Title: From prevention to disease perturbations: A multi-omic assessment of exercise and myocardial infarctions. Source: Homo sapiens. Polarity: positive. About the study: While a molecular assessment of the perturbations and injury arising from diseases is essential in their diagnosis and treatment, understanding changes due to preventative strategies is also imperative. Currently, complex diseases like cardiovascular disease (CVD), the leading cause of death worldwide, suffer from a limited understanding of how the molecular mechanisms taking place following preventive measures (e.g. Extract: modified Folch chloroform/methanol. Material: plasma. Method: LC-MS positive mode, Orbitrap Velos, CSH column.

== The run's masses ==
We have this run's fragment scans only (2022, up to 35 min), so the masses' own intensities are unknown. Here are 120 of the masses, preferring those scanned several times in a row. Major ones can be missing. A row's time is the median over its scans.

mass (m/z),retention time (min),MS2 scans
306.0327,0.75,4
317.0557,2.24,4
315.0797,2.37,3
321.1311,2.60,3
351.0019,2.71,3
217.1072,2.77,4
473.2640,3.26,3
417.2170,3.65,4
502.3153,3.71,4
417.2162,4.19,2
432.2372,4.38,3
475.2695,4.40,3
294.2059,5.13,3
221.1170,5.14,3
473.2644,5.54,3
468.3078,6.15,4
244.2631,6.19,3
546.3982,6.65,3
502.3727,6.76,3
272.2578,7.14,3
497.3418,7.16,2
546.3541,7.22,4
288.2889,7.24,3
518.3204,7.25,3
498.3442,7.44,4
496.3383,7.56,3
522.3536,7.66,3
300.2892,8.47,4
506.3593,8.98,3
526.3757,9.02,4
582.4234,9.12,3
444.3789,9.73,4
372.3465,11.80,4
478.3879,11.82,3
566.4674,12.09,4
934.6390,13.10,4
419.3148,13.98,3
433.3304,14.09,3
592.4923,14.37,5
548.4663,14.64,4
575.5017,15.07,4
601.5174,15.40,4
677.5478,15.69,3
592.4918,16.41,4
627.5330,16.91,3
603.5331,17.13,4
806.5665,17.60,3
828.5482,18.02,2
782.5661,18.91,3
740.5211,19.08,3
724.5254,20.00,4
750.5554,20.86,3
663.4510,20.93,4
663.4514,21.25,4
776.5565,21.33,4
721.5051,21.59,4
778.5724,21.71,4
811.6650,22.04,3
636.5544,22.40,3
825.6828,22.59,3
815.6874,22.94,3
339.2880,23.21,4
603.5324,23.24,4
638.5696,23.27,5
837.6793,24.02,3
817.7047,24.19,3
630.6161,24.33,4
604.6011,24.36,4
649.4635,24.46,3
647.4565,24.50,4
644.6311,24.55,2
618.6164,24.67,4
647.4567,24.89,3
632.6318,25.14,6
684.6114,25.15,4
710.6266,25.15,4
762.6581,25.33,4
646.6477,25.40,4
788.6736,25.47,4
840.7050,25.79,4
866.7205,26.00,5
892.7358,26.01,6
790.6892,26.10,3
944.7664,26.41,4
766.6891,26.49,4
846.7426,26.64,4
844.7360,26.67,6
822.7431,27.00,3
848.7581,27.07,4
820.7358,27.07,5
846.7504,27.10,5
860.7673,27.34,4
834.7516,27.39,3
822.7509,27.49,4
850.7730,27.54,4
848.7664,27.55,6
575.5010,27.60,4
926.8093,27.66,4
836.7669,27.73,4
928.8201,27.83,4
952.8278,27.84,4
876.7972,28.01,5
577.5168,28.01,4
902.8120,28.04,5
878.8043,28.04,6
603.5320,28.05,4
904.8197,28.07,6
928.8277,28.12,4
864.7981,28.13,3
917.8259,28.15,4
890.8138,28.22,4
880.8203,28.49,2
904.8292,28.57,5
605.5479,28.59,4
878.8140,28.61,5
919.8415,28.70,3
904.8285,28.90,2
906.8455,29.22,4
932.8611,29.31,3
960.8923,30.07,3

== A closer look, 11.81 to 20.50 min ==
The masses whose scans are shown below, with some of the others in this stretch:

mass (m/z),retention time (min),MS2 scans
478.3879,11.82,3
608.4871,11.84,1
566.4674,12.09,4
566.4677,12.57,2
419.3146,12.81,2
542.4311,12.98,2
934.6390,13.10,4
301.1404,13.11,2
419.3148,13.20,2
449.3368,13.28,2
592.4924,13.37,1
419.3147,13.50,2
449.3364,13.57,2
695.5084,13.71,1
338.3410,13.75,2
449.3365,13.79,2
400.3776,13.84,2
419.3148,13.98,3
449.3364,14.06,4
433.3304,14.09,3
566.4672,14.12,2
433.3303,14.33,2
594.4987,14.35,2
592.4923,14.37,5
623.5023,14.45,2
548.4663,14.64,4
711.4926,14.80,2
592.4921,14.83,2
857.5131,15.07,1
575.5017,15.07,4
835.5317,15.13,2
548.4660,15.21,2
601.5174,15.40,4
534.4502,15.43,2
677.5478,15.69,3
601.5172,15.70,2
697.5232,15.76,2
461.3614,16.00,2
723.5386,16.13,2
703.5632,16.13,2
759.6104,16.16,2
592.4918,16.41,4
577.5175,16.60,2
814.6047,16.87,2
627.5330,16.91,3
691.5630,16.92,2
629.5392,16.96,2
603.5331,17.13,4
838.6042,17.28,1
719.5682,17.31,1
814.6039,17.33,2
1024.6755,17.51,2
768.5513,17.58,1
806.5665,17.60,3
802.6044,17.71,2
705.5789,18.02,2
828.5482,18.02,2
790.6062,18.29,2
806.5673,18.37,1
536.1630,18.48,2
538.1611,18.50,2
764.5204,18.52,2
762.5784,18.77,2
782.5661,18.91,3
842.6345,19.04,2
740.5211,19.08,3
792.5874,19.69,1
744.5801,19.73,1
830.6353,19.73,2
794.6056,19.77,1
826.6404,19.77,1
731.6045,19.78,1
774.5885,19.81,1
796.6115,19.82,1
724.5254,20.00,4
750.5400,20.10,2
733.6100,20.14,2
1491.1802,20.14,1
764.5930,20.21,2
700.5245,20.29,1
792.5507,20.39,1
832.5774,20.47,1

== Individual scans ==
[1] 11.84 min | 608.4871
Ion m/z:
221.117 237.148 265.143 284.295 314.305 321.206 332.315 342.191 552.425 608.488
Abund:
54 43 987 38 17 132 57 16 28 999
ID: Candidate ion formulas, none certain: C36H66NO6+, score 0.90. Assuming C36H66NO6+: assigned ions: 332.315 C19H42NO3+, 321.206 C19H29O4+, 265.143 C15H21O4+, 237.148 C14H21O3+, 221.117 C13H17O3+.

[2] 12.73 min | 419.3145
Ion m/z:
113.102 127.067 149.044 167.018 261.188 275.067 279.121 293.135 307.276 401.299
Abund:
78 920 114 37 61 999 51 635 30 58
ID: Best ion formula, uncertain: C26H43O4+. A better scan would help confirm this. Much of the strong signal is not assigned to this ion.

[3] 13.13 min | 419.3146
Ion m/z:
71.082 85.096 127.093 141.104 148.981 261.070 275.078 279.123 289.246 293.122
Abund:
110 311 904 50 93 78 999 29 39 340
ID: Best ion formula, uncertain: C26H43O4+. A better scan would help confirm this. Much of the strong signal is not assigned to this ion.

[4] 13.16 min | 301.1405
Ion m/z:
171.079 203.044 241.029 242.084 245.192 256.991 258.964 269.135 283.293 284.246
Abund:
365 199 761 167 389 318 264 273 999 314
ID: Best ion formula, uncertain: C16H22NaO4+. A better scan would help confirm this.

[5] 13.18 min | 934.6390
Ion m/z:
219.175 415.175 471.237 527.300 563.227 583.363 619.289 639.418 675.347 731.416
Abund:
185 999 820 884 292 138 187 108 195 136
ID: Tentatively CC(C)(C)c1cc(CCC(=O)OCC(CO)(COC(=O)CCc2cc(C(C)(C)C)c(O)c(C(C)(C)C)c2)COC(=O)CCc2cc(C(C)(C)C)c(O)c(C(C)(C)C)c2)cc(C(C)(C)C)c1O (C56H84O10, [M+NH4]+). (p = 0.69).
Peak formulas, by exact mass: 219.175 = C15H23O+; 415.175 = C23H27O7+; 471.237 = C27H35O7+; 527.300 = C31H43O7+; 583.363 = C35H51O7+
Possible structures for C56H84O10 [M+NH4]+ (probability): CC(C)(C)c1cc(CCC(=O)OCC(CO)(COC(=O)CCc2cc(C(C)(C)C)c(O)c(C(C)(C)C)c2)COC(=O)CCc2cc(C(C)(C)C)c(O)c(C(C)(C)C)c2)cc(C(C)(C)C)c1O: 0.69; not listed: 0.31

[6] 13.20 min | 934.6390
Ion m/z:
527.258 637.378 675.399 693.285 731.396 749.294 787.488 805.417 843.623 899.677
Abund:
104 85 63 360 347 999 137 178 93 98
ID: Best ion formula, uncertain: C56H88NO10+. A better scan would help confirm this. Much of the strong signal is not assigned to this ion.

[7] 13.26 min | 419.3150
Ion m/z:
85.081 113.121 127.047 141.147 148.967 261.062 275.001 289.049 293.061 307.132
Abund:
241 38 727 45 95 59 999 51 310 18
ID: Best ion formula, uncertain: C26H43O4+. A better scan would help confirm this. Much of the strong signal is not assigned to this ion.

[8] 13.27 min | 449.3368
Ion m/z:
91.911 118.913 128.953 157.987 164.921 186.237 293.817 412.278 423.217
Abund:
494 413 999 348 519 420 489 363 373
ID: Best ion formula, uncertain: C26H45N2O4+. A better scan would help confirm this.

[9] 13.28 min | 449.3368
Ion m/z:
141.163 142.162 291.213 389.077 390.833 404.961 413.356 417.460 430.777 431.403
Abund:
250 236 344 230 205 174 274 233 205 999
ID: Best ion formula, uncertain: C26H45N2O4+. A better scan would help confirm this. Much of the strong signal is not assigned to this ion.

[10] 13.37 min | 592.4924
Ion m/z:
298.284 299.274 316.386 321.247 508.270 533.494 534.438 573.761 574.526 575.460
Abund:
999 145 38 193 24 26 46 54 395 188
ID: Best ion formula, uncertain: C36H66NO5+.

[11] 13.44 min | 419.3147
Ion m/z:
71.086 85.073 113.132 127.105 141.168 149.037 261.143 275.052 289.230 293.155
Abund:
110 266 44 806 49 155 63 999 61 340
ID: The ion is C26H43O4+. A better scan would help confirm this. Much of the strong signal is not assigned to this ion.

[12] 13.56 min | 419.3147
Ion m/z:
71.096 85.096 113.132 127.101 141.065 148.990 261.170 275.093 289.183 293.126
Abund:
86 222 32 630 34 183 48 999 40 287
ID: The ion is C26H43O4+. A better scan would help confirm this. Much of the strong signal is not assigned to this ion.

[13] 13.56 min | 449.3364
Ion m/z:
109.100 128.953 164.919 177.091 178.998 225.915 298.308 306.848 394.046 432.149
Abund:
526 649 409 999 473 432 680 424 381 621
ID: Best ion formula, uncertain: C26H45N2O4+. A better scan would help confirm this.

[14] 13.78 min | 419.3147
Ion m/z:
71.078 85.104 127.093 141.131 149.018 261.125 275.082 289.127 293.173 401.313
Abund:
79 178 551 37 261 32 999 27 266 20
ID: The ion is C26H43O4+. A better scan would help confirm this. Much of the strong signal is not assigned to this ion.

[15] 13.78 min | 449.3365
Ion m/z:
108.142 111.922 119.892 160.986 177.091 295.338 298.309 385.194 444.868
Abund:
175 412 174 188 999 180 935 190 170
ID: Best ion formula, uncertain: C26H45N2O4+. A better scan would help confirm this. (p = 0.74).
Peak formulas, by exact mass: 177.091 = C11H13O2+; 298.309 = C19H40NO+

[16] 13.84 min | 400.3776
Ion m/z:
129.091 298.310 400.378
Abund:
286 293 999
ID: Best ion formula, uncertain: C24H50NO3+. (p = 0.74).
Peak formulas, by exact mass: 129.091 = C7H13O2+; 298.310 = C19H40NO+; 400.378 = C24H50NO3+ (precursor)

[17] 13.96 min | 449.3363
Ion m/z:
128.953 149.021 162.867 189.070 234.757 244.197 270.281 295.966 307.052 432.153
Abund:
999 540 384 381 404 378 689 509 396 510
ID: Best ion formula, uncertain: C26H45N2O4+. A better scan would help confirm this.

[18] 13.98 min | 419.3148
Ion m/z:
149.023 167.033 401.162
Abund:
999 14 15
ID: Ion C26H43O4+, likely [M+H]+ of C26H42O4; structure open. (p = 0.77). Class: Benzene and substituted derivatives.
Peak formulas, by exact mass: 149.023 = C8H5O3+

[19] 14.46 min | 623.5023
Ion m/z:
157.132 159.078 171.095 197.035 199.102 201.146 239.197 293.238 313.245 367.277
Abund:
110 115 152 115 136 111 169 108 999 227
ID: The ion is C41H67O4+. A better scan would help confirm this. Much of the strong signal is not assigned to this ion.

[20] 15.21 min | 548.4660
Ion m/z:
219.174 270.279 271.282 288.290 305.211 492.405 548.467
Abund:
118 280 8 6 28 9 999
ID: The ion is best explained as C34H62NO4+.
Peak formulas, by exact mass: 219.174 = C15H23O+; 270.279 = C17H36NO+; 305.211 = C19H29O3+; 548.467 = C34H62NO4+ (precursor)

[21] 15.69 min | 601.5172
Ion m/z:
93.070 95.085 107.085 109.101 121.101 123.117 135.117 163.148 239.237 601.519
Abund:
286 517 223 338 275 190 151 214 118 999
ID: Ion C39H69O4+, likely [M+H-H2O]+ of C39H70O5; structure open. (p = 0.96). Class: Glycerolipids.
Peak formulas, by exact mass: 93.070 = C7H9+; 95.085 = C7H11+; 107.085 = C8H11+; 109.101 = C8H13+; 121.101 = C9H13+; 123.117 = C9H15+; 135.117 = C10H15+; 163.148 = C12H19+; 239.237 = C16H31O+; 601.519 = C39H69O4+ (precursor)

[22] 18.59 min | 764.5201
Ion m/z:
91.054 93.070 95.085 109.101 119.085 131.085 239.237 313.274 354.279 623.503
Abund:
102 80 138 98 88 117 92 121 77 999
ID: Lipid: PE 38:6 (C43H74NO8P, [M+H]+). Only the total of carbons and double bonds is known.
Peak formulas, by exact mass: 91.054 = C7H7+; 93.070 = C7H9+; 95.085 = C7H11+; 109.101 = C8H13+; 119.085 = C9H11+; 131.085 = C10H11+; 239.237 = C16H31O+; 313.274 = C19H37O3+; 354.279 = C24H36NO+; 623.503 = C41H67O4+

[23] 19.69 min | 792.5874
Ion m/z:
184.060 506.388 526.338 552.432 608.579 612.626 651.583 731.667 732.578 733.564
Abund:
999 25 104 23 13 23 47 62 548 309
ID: Probably PC 38:4, C46H84NO8P, as [M+H-H2O]+. (p = 0.81).
Peak formulas, by exact mass: 184.060 = C8H10NO4+; 651.583 = C41H80O3P+

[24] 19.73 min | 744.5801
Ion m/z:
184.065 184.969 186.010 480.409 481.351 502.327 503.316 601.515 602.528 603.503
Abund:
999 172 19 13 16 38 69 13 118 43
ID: Tentatively the lipid PC O-34:3 (C42H80NO7P, [M+H]+). What was isolated is the M+2 isotope of that ion. (p = 0.53)

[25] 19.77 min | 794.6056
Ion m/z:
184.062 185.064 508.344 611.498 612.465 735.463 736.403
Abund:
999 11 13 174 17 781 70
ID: The ion is C46H85NO7P+. A better scan would help confirm this.

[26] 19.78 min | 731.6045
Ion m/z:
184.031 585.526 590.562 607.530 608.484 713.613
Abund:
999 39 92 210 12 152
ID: The ion is C41H84N2O6P+. (p = 0.96). Class: Sphingolipids. A better scan would help confirm this.
Peak formulas, by exact mass: 590.562 = C35H77NO3P+

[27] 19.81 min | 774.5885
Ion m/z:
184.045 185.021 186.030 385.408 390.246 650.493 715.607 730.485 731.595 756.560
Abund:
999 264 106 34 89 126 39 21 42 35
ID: Best ion formula, uncertain: C46H80NO8+.
Peak formulas, by exact mass: 184.045 = C4H10NO7+; 186.030 = C11H6O3+•

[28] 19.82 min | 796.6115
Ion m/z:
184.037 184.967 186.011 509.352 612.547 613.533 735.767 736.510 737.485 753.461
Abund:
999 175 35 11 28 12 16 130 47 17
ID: Probably PC O-38:5, C46H84NO7P, as [M+H]+. What was isolated is the M+2 isotope of that ion. (p = 0.76)

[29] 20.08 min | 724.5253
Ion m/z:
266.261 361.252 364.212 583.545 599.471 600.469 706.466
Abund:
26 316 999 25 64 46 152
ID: Best ion formula, uncertain: C41H75NO7P+. A better scan would help confirm this.

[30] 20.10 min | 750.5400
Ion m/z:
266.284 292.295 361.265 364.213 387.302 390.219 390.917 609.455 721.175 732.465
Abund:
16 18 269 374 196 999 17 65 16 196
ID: Tentatively the lipid PE 38:4 (C43H78NO8P, [M+H-H2O]+). A better scan would help confirm this. (p = 0.69).
Peak formulas, by exact mass: 387.302 = C22H44O3P+; 390.219 = C22H33NO3P+

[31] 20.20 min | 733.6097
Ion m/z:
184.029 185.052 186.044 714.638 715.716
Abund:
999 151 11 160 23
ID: Candidate ion formulas, none certain: C42H86O7P+, score 0.12.

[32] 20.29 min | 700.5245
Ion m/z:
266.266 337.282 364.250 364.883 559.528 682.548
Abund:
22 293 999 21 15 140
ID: Best ion formula, uncertain: C39H75NO7P+. A better scan would help confirm this.

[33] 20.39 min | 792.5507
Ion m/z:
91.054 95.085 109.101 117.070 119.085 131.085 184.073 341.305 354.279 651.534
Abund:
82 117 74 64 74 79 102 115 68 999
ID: The ion is C45H79NO8P+. (p = 1.00). Class: Glycerophospholipids.
Peak formulas, by exact mass: 91.054 = C7H7+; 95.085 = C7H11+; 109.101 = C8H13+; 117.070 = C9H9+; 119.085 = C9H11+; 131.085 = C10H11+; 184.073 = C5H15NO4P+; 341.305 = C21H41O3+; 354.279 = C24H36NO+; 651.534 = C43H71O4+

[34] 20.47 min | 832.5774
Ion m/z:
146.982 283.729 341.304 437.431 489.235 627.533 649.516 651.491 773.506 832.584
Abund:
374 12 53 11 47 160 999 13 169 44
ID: Tentatively the lipid PC 38:4 (C46H84NO8P, [M+Na]+). (p = 0.50).
Peak formulas, by exact mass: 146.982 = C2H5NaO4P+; 341.304 = C21H41O3+; 489.235 = C25H39NaO6P+; 773.506 = C43H75NaO8P+; 832.584 = C46H84NNaO8P+ (precursor)

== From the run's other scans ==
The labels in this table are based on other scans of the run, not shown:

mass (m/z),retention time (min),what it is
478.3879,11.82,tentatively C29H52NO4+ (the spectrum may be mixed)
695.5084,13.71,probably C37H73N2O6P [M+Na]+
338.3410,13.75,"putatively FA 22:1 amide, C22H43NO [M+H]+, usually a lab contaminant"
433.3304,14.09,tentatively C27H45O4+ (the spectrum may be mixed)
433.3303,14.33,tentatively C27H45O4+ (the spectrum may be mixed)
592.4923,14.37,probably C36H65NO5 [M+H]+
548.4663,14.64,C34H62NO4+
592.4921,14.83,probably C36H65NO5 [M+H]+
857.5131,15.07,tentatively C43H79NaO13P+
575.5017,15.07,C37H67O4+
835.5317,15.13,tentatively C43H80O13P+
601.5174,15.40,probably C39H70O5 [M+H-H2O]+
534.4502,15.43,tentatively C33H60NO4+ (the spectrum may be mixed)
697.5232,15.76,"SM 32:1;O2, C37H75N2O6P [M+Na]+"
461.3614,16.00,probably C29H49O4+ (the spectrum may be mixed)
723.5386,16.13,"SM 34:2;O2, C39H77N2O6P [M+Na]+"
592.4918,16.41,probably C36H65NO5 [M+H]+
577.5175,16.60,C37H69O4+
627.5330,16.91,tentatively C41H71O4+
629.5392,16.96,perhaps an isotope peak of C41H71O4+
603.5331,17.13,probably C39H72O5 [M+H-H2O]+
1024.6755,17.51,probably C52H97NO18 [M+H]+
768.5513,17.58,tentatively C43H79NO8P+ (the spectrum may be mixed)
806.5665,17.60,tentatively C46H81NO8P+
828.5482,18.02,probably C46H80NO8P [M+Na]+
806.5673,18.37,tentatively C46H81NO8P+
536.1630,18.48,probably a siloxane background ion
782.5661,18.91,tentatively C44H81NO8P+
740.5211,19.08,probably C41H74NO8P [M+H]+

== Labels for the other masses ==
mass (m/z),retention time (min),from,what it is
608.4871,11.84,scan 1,unassigned
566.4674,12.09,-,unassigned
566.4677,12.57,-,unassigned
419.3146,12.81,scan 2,tentatively C26H43O4+ (the spectrum may be mixed)
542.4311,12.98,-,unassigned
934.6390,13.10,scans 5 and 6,"tentatively CC(C)(C)c1cc(CCC(=O)OCC(CO)(COC(=O)CCc2cc(C(C)(C)C)c(O)c(C(C)(C)C)c2)COC(=O)CCc2cc(C(C)(C)C)c(O)c(C(C)(C)C)c2)cc(C(C)(C)C)c1O, C56H84O10 [M+NH4]+, usually a lab contaminant"
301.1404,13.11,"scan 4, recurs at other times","tentatively C16H22NaO4+ (perhaps background, or a peak's tail)"
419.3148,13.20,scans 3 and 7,tentatively C26H43O4+ (the spectrum may be mixed)
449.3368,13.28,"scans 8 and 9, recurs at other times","tentatively C26H45N2O4+ (perhaps background, or a peak's tail)"
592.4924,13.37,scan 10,tentatively C36H66NO5+
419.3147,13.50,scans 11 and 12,probably C26H43O4+ (the spectrum may be mixed)
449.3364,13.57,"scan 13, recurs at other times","tentatively C26H45N2O4+ (perhaps background, or a peak's tail)"
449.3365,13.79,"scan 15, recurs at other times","tentatively C26H45N2O4+ (perhaps background, or a peak's tail)"
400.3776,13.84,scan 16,tentatively C24H50NO3+
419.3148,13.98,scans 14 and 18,probably C26H42O4 [M+H]+
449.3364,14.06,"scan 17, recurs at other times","tentatively C26H45N2O4+ (perhaps background, or a peak's tail)"
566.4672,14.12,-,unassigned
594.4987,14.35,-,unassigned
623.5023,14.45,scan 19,probably C41H67O4+ (the spectrum may be mixed)
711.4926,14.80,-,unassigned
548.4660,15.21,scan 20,C34H62NO4+
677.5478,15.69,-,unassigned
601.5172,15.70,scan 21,probably C39H70O5 [M+H-H2O]+
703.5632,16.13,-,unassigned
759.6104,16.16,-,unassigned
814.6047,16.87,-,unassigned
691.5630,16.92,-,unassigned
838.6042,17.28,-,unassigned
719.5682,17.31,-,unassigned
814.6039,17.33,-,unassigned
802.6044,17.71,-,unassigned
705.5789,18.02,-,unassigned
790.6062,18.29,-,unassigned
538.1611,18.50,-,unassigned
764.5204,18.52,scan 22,"PE 38:6, C43H74NO8P [M+H]+"
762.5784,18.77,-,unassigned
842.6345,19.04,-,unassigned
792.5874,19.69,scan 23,"likely PC 38:4, C46H84NO8P [M+H-H2O]+"
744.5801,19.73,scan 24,perhaps an isotope peak of C42H81NO7P+
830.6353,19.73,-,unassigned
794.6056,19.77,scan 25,probably C46H85NO7P+
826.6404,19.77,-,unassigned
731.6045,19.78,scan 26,probably C41H84N2O6P+
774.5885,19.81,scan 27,tentatively C46H80NO8+
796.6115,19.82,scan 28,perhaps an isotope peak of C46H85NO7P+
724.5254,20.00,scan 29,tentatively C41H75NO7P+
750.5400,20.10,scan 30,"tentatively PE 38:4, C43H78NO8P [M+H-H2O]+"
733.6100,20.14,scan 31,unassigned
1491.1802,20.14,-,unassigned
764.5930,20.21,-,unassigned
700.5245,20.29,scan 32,tentatively C39H75NO7P+
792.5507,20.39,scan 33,C45H79NO8P+
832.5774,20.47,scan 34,"tentatively PC 38:4, C46H84NO8P [M+Na]+"